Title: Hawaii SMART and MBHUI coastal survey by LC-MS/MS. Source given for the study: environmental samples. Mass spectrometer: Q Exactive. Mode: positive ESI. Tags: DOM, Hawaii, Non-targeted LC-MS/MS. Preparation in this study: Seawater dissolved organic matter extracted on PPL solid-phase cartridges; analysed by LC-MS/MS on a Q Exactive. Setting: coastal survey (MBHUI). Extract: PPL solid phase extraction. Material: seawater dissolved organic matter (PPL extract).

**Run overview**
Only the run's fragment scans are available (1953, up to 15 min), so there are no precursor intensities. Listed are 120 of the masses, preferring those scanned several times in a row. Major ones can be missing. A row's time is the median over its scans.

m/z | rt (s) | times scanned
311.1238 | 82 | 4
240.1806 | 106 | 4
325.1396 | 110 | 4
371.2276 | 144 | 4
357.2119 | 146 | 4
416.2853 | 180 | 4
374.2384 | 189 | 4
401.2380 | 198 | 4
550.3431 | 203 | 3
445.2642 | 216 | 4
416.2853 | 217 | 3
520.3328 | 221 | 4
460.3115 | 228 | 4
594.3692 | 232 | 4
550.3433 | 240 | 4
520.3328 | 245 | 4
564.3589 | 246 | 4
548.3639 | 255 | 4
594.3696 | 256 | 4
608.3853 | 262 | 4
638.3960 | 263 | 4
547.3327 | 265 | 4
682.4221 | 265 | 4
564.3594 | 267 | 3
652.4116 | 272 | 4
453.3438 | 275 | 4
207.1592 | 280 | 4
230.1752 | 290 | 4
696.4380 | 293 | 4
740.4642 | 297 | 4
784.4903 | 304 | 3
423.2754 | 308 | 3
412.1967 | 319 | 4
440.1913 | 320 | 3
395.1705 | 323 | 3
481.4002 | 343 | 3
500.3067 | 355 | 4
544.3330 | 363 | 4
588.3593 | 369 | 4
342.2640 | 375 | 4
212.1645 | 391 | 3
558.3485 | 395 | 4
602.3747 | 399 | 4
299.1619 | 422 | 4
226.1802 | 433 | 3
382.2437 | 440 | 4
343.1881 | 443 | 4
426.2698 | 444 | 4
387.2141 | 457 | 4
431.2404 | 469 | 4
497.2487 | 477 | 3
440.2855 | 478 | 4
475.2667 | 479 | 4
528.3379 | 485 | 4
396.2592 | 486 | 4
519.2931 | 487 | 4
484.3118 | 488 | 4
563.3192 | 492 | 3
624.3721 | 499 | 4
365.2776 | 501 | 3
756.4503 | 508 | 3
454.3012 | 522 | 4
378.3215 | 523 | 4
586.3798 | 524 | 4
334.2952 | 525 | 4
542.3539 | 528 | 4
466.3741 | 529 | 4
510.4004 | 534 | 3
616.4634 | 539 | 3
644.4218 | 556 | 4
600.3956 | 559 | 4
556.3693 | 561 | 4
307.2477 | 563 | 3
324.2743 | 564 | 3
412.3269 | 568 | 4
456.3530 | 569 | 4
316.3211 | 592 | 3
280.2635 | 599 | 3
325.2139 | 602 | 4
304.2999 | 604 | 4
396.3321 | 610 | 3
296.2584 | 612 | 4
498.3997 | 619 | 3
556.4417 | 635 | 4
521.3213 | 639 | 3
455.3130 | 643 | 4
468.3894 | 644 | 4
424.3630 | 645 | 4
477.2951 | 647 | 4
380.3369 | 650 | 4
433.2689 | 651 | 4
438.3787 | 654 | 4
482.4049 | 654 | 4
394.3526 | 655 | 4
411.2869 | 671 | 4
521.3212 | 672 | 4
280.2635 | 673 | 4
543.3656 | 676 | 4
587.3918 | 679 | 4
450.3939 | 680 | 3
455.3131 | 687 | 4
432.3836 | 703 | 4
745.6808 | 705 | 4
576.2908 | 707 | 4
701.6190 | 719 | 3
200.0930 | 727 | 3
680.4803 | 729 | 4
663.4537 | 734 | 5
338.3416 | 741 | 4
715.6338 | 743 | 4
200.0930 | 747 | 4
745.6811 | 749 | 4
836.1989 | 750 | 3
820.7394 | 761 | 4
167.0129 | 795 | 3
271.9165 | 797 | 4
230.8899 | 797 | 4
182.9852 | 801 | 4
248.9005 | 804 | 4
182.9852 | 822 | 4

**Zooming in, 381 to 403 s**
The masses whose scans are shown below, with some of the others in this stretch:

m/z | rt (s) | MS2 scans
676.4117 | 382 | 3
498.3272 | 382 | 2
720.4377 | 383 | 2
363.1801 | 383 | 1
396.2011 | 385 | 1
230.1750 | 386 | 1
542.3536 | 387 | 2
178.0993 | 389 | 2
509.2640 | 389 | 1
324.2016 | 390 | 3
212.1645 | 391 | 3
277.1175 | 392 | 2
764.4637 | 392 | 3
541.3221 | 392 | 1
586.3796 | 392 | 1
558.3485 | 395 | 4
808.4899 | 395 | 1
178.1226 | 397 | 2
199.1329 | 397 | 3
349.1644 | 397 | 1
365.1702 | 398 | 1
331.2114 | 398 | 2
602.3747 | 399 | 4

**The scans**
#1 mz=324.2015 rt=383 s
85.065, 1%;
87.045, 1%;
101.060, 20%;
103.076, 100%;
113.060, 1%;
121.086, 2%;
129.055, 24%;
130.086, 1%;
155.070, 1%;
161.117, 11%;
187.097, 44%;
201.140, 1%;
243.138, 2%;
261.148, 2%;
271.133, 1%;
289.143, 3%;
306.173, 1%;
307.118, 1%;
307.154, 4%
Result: Ion C14H30NO7+, likely [M+NH4]+ of C14H26O7; structure open. Confidence 0.97.
Annotated peaks:
101.060 C5H9O2+
103.076 C5H11O2+
129.055 C6H9O3+
161.117 C8H17O3+

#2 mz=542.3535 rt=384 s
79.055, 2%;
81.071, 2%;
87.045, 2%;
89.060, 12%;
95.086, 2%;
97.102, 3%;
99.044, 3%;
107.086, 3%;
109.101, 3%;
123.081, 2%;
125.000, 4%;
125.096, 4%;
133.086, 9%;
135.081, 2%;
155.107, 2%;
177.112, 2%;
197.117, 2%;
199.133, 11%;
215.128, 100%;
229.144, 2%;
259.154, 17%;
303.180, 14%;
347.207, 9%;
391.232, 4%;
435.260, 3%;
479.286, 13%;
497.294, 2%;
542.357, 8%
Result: Ion C25H52NO11+, likely [M+NH4]+ of C25H48O11; structure open. Confidence 0.91.
Annotated peaks:
89.060 C4H9O2+
125.096 C8H13O+
199.133 C11H19O3+
215.128 C11H19O4+
259.154 C13H23O5+
479.286 C23H43O10+
542.357 precursor

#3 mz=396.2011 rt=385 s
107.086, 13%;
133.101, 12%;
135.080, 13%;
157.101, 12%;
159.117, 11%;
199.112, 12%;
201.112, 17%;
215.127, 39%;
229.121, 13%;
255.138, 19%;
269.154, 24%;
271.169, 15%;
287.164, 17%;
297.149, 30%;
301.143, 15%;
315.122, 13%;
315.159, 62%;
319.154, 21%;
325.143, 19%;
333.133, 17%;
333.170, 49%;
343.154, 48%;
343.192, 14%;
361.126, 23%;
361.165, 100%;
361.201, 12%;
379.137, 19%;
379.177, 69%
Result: Ion C20H30NO7+, likely [M+NH4]+ of C20H26O7; structure open. Confidence 0.95.
Annotated peaks:
107.086 C8H11+
135.080 C9H11O+
157.101 C12H13+
159.117 C12H15+
199.112 C14H15O+
201.112 C10H17O4+
255.138 C17H19O2+
269.154 C18H21O2+
271.169 C18H23O2+
287.164 C18H23O3+
297.149 C19H21O3+
315.159 C19H23O4+
319.154 C18H23O5+ loss of C2H7NO2
333.170 C19H25O5+ loss of CH5NO2
361.165 C20H25O6+ loss of H2O + NH3
379.177 C20H27O7+ loss of NH3

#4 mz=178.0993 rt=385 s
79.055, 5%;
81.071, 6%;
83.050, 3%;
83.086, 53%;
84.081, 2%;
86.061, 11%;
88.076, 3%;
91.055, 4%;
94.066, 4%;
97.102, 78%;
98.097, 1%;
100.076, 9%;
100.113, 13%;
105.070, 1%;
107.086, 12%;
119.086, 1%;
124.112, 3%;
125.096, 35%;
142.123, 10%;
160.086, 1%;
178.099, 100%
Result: Tentatively 8-chlorooctanamide, NC(=O)CCCCCCCCl (C8H16ClNO, [M+H]+). Confidence 0.64. Class: Fatty Acyls.
Candidates for C8H16ClNO [M+H]+, with the chance of each:
8-chlorooctanamide, NC(=O)CCCCCCCCl 64%
something else 36%
Annotated peaks:
79.055 C6H7+
81.071 C6H9+
83.086 C6H11+ loss of C2H6ClNO
86.061 C4H8NO+ loss of C4H9Cl
97.102 C7H13+ loss of CH4ClNO
100.076 C5H10NO+ loss of C3H7Cl
100.113 C6H14N+ loss of C2H3ClO
142.123 C8H16NO+ loss of HCl
178.099 precursor

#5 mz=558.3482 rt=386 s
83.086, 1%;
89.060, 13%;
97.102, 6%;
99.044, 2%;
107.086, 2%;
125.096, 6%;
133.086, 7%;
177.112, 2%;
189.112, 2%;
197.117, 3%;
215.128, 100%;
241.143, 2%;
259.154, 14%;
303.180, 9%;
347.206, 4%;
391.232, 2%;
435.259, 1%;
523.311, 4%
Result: Ion C25H52NO12+, likely [M+NH4]+ of C25H48O12; structure open. Confidence 1.00.
Candidates for C25H48O12 [M+NH4]+, with the chance of each:
O=C(O)CCCCCCCC(=O)OCCOCCOCCOCCOCCOCCOCCOCCO (in silico) 13%
O=C(CCCCCCCC(=O)OCCOCCOCCOCCO)OCCOCCOCCOCCO (in silico) 9%
something else 78%
Annotated peaks:
89.060 C4H9O2+
97.102 C7H13+
125.096 C8H13O+
215.128 C11H19O4+

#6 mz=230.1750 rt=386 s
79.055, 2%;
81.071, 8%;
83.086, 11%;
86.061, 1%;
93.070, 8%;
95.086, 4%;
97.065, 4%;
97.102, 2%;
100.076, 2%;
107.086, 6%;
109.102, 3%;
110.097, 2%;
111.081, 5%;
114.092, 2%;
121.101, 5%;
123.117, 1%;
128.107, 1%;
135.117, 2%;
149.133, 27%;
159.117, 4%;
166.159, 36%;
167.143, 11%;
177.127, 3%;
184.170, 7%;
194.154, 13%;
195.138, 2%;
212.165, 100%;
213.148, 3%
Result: Ion C12H24NO3+, likely [M+H]+ of C12H23NO3; structure open. Confidence 0.98. Class: Fatty Acyls.
Candidates for C12H23NO3 [M+H]+, with the chance of each:
12-amino-12-oxododecanoic acid, NC(=O)CCCCCCCCCCC(=O)O (in silico) 21%
something else 79%
Annotated peaks:
81.071 C6H9+
83.086 C6H11+
93.070 C7H9+
107.086 C8H11+
111.081 C7H11O+
121.101 C9H13+
149.133 C11H17+
159.117 C12H15+
166.159 C11H20N+ loss of CH2O2 + H2O
167.143 C11H19O+ loss of CH5NO2
184.170 C11H22NO+ loss of CH2O2
194.154 C12H20NO+ loss of 2 H2O
212.165 C12H22NO2+ loss of H2O

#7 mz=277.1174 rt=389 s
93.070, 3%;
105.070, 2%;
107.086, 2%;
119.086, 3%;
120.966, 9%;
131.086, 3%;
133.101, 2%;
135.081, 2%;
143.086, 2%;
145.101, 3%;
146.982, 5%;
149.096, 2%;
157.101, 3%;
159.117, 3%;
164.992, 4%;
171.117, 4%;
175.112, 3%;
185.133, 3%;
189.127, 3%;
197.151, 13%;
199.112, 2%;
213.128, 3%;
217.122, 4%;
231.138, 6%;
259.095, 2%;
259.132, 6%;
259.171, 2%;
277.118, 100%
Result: Precursor loses HPO3 to 197.151. Low-mass fragments fit 149.096 C10H13O+, 145.101 C11H13+, 143.086 C11H11+, 135.081 C9H11O+, 131.086 C10H11+, 119.086 C9H11+, 107.086 C8H11+, 105.070 C8H9+, 93.070 C7H9+.

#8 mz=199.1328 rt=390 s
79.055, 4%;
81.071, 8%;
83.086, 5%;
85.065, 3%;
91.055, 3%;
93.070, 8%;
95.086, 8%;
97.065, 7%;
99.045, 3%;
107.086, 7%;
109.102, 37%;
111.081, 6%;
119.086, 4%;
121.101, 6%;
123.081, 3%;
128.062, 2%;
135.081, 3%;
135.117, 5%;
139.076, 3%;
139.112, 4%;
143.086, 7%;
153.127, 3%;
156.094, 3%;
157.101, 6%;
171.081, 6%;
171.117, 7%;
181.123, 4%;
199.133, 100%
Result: Composition C11H19O3+; not identified further. Confidence 1.00.
Annotated peaks:
79.055 C6H7+
81.071 C6H9+
83.086 C6H11+
85.065 C5H9O+
91.055 C7H7+
93.070 C7H9+
95.086 C7H11+
97.065 C6H9O+
99.045 C5H7O2+
107.086 C8H11+ loss of C3H8O3
109.102 C8H13+ loss of C3H6O3
111.081 C7H11O+ loss of C4H8O2
119.086 C9H11+
121.101 C9H13+ loss of C2H6O3
123.081 C8H11O+ loss of C3H8O2
135.081 C9H11O+
135.117 C10H15+ loss of CH2O2 + H2O
139.076 C8H11O2+ loss of C3H8O
139.112 C9H15O+ loss of C2H4O2
153.127 C10H17O+ loss of CH2O2
181.123 C11H17O2+ loss of H2O
199.133 precursor

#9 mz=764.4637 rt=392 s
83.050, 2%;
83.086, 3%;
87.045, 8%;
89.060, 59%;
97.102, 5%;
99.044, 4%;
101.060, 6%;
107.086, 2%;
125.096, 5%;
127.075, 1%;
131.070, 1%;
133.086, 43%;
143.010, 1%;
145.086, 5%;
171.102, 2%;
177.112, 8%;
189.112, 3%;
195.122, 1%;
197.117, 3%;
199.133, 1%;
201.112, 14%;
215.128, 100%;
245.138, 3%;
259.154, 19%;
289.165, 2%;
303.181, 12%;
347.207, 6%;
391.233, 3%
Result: Ion C34H70NO17+, likely [M+NH4]+ of C34H66O17; structure open. Confidence 0.85.
Annotated peaks:
87.045 C4H7O2+
89.060 C4H9O2+
97.102 C7H13+
99.044 C5H7O2+
101.060 C5H9O2+
125.096 C8H13O+
145.086 C7H13O3+
177.112 C8H17O4+
201.112 C10H17O4+
215.128 C11H19O4+
259.154 C13H23O5+
303.181 C15H27O6+
347.207 C17H31O7+

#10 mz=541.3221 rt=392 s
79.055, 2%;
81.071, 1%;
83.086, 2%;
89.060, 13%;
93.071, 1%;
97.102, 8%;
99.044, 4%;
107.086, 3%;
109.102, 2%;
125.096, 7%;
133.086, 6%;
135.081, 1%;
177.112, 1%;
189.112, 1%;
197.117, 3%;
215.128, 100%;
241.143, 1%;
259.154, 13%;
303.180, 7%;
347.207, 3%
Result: Appears at about the same time as scan 5, and the two masses fit one molecule, C25H48O12, as [M+NH4]+ there and [M+H]+ here. The ion is then C25H49O12+.
Candidates for C25H48O12 [M+H]+, with the chance of each:
O=C(CCCCCCCC(=O)OCCOCCOCCOCCO)OCCOCCOCCOCCO (in silico) 9%
O=C(O)CCCCCCCC(=O)OCCOCCOCCOCCOCCOCCOCCOCCO (in silico) 7%
something else 84%
Annotated peaks:
89.060 C4H9O2+
97.102 C7H13+
99.044 C5H7O2+
125.096 C8H13O+
215.128 C11H19O4+
259.154 C13H23O5+

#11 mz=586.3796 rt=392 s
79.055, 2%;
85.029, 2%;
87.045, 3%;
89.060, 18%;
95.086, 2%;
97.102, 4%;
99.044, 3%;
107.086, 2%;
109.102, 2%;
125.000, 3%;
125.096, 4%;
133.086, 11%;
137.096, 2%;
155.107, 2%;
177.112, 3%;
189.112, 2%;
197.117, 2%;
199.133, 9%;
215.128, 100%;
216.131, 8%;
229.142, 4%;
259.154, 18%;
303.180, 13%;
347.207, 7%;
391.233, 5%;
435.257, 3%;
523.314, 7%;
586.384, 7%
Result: Ion C27H56NO12+, likely [M+NH4]+ of C27H52O12; structure open. Confidence 0.93.
Annotated peaks:
89.060 C4H9O2+
97.102 C7H13+
125.096 C8H13O+
199.133 C11H19O3+
215.128 C11H19O4+
259.154 C13H23O5+
523.314 C25H47O11+
586.384 precursor

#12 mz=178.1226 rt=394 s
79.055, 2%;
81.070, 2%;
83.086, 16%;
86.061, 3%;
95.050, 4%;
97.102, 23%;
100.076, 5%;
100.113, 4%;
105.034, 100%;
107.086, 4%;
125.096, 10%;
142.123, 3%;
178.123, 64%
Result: Composition C11H16NO+; not identified further. Confidence 1.00.
Annotated peaks:
83.086 C6H11+ loss of C5H5NO
97.102 C7H13+ loss of C4H3NO
100.076 C5H10NO+ loss of C6H6
105.034 C7H5O+ loss of C4H11N
125.096 C8H13O+ loss of C3H3N
178.123 precursor

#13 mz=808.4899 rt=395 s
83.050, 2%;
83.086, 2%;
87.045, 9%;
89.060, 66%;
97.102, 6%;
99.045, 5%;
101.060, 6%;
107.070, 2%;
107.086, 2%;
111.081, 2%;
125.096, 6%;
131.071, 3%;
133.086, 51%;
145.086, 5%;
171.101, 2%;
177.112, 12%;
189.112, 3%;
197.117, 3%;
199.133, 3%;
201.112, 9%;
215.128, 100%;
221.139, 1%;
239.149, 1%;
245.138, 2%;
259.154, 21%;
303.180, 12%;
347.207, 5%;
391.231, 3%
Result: Tentative composition C36H74NO18+. Confidence 0.75.
Annotated peaks:
87.045 C4H7O2+
89.060 C4H9O2+
97.102 C7H13+
99.045 C5H7O2+
101.060 C5H9O2+
125.096 C8H13O+
145.086 C7H13O3+
177.112 C8H17O4+
201.112 C10H17O4+
215.128 C11H19O4+
259.154 C13H23O5+
347.207 C17H31O7+

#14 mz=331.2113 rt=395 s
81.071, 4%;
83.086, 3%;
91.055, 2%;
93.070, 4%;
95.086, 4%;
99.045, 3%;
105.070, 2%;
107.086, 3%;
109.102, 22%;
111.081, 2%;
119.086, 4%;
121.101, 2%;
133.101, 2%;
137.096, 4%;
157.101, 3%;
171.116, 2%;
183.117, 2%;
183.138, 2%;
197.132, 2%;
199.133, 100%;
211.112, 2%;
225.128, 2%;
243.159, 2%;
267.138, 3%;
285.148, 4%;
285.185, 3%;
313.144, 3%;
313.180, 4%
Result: Ranked ion formulas (unconfirmed): C17H31O6+, score 0.77. If right, neutral C17H30O6, [M+H]+. Under C17H31O6+: fragment formulas: 199.133 C11H19O3+, 137.096 C9H13O+, 119.086 C9H11+, 109.102 C8H13+, 81.071 C6H9+.

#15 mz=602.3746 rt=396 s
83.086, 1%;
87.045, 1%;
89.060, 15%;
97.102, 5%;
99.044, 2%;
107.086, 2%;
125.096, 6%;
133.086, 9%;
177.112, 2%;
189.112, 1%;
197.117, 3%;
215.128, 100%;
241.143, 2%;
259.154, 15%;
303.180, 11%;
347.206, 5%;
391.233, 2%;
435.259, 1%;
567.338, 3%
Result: Ion C27H56NO13+, likely [M+NH4]+ of C27H52O13; structure open. Confidence 0.98.
Candidates for C27H52O13 [M+NH4]+, with the chance of each:
O=C(O)CCCCCCCC(=O)OCCOCCOCCOCCOCCOCCOCCOCCOCCO (in silico) 15%
O=C(CCCCCCCC(=O)OCCOCCOCCOCCOCCO)OCCOCCOCCOCCO (in silico) 7%
something else 78%
Annotated peaks:
89.060 C4H9O2+
97.102 C7H13+
125.096 C8H13O+
215.128 C11H19O4+
259.154 C13H23O5+

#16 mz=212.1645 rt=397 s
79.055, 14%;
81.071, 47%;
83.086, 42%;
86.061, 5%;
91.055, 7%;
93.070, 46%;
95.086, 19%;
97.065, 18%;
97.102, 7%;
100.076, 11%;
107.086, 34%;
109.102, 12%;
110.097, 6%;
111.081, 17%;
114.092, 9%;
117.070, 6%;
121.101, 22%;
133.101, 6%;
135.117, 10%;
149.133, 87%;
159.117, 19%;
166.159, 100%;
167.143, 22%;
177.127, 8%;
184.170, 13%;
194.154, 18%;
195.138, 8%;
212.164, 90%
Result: Appears at about the same time as scan 6, and together they fit one molecule, C12H23NO3, as [M+H]+ there and [M+H-H2O]+ here. So this ion is probably C12H22NO2+.
Annotated peaks:
79.055 C6H7+
81.071 C6H9+
83.086 C6H11+
86.061 C4H8NO+
91.055 C7H7+
93.070 C7H9+
95.086 C7H11+
97.065 C6H9O+
97.102 C7H13+
100.076 C5H10NO+
107.086 C8H11+
109.102 C8H13+
110.097 C7H12N+
111.081 C7H11O+
114.092 C6H12NO+ loss of C6H10O
117.070 C9H9+
121.101 C9H13+ loss of C3H9NO2
135.117 C10H15+ loss of C2H7NO2
149.133 C11H17+ loss of CH5NO2
159.117 C12H15+ loss of 2 H2O + NH3
166.159 C11H20N+ loss of CH2O2
167.143 C11H19O+ loss of CH3NO
177.127 C12H17O+ loss of H2O + NH3
184.170 C11H22NO+ loss of CO
194.154 C12H20NO+ loss of H2O
195.138 C12H19O2+ loss of NH3
212.164 precursor

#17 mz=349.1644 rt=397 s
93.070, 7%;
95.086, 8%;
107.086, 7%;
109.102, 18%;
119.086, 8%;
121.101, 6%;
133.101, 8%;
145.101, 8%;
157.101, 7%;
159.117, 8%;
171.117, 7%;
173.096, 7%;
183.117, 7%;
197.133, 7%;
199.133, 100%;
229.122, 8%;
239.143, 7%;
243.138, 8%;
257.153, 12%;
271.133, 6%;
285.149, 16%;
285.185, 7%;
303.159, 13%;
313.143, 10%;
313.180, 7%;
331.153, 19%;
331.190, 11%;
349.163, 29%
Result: Ion C19H25O6+, likely [M+H]+ of C19H24O6; structure open. Confidence 0.84.
Candidates for C19H24O6 [M+H]+, with the chance of each:
Abyssomicin I, CC1CCC(=O)C2=C3OC4(C)C(C)CC3(OC2=O)C(C=CC1O)C4O 23%
Abybetaomicin H, CC1CC(C)C(=O)C2=C3OC4C(C)CC3(OC2=O)C(CCC1=O)C4O 15%
Eurycomalactone, CC1=CC(=O)C(O)C2(C)C1CC(=O)C1(C)C3C(=O)OC(C3C)C(O)C12 5%
CC(C)C1OC(=O)C=C2C3(C)CCC(O)C4(C)C(=O)OC(C34)C3OC213 3%
something else 54%
Annotated peaks:
93.070 C7H9+
95.086 C7H11+
107.086 C8H11+
109.102 C8H13+
119.086 C9H11+
121.101 C9H13+
145.101 C11H13+
157.101 C12H13+
159.117 C12H15+
171.117 C13H15+
173.096 C12H13O+
183.117 C14H15+
197.133 C15H17+
199.133 C11H19O3+
229.122 C15H17O2+
239.143 C17H19O+
271.133 C17H19O3+ loss of C2H6O3
285.149 C18H21O3+ loss of CH2O2 + H2O
349.163 precursor

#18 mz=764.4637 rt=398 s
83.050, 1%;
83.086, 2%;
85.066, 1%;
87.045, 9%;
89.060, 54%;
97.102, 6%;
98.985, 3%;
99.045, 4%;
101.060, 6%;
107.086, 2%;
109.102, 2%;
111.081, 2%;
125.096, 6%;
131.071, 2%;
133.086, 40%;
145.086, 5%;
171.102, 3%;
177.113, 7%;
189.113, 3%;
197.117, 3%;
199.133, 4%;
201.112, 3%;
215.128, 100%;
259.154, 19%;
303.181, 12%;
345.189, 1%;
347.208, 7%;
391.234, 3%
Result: Ion C34H70NO17+, likely [M+NH4]+ of C34H66O17; structure open. Confidence 0.83.
Annotated peaks:
87.045 C4H7O2+
89.060 C4H9O2+
97.102 C7H13+
99.045 C5H7O2+
101.060 C5H9O2+
125.096 C8H13O+
145.086 C7H13O3+
177.113 C8H17O4+
215.128 C11H19O4+
259.154 C13H23O5+
303.181 C15H27O6+
347.208 C17H31O7+

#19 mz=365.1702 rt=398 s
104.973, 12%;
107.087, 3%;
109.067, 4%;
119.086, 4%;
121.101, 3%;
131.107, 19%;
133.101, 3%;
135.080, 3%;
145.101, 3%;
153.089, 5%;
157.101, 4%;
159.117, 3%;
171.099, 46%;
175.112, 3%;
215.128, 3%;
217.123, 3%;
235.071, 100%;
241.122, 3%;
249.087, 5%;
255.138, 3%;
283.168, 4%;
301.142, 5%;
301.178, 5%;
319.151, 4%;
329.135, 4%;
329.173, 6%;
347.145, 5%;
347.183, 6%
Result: Tentative composition C14H31NaO7P+. Confidence 0.86.
Annotated peaks:
104.973 C2H2O3P+
131.107 C7H15O2+
153.089 C7H14NaO2+
171.099 C7H16NaO3+
235.071 C7H17NaO5P+
249.087 C8H19NaO5P+
301.142 C11H26O7P+ loss of C3H5Na
301.178 C12H30O6P+ loss of C2HNaO
329.173 C13H30O7P+ loss of CHNa

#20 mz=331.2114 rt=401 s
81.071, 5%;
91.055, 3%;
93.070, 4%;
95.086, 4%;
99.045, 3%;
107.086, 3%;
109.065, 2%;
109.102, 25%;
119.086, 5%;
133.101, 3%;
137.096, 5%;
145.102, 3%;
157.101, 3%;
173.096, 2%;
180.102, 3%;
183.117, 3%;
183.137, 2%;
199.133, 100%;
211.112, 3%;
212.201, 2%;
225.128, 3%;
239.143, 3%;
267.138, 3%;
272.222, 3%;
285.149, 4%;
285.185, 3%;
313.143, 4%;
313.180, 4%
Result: Ranked ion formulas (unconfirmed): C17H31O6+, score 0.67. If right, neutral C17H30O6, [M+H]+. Under C17H31O6+: fragments: 199.133 C11H19O3+, 137.096 C9H13O+, 119.086 C9H11+, 109.102 C8H13+, 95.086 C7H11+, 93.070 C7H9+, 81.071 C6H9+.

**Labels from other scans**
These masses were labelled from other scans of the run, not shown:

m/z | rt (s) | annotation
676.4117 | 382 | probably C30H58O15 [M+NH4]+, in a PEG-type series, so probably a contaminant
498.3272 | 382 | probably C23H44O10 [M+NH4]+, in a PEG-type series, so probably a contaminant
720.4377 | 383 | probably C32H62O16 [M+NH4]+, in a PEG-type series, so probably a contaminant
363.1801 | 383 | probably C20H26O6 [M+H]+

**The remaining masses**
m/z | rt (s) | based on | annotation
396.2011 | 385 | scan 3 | probably C20H26O7 [M+NH4]+
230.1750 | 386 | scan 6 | probably C12H23NO3 [M+H]+
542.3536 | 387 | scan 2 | probably C25H48O11 [M+NH4]+, in a PEG-type series, so probably a contaminant
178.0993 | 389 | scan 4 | tentatively 8-chlorooctanamide, C8H16ClNO [M+H]+
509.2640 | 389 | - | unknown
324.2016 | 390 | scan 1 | probably C14H26O7 [M+NH4]+
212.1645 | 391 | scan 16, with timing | probably [M+H-H2O]+ of the molecule that gives 230.1750 (C12H23NO3)
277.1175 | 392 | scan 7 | unknown
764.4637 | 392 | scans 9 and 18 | probably C34H66O17 [M+NH4]+, in a PEG-type series, so probably a contaminant
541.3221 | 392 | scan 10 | probably C25H48O12 [M+H]+
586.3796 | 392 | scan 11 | probably C27H52O12 [M+NH4]+, in a PEG-type series, so probably a contaminant
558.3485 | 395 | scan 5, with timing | probably [M+NH4]+ of the molecule that gives 541.3221 (C25H48O12)
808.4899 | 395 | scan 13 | tentatively C36H74NO18+, in a PEG-type series, so probably a contaminant
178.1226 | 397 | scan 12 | C11H16NO+
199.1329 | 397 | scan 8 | C11H19O3+
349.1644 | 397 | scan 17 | probably C19H24O6 [M+H]+
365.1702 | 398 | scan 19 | tentatively C14H31NaO7P+
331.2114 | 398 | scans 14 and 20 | unknown
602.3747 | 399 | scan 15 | probably C27H52O13 [M+NH4]+, in a PEG-type series, so probably a contaminant

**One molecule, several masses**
- At 386 s, 2 masses probably come from one molecule, C12H23NO3: 230.1750 [M+H]+ and 212.1645 [M+H-H2O]+.
- At 392 s, 2 masses probably come from one molecule, C25H48O12: 541.3221 [M+H]+ and 558.3485 [M+NH4]+.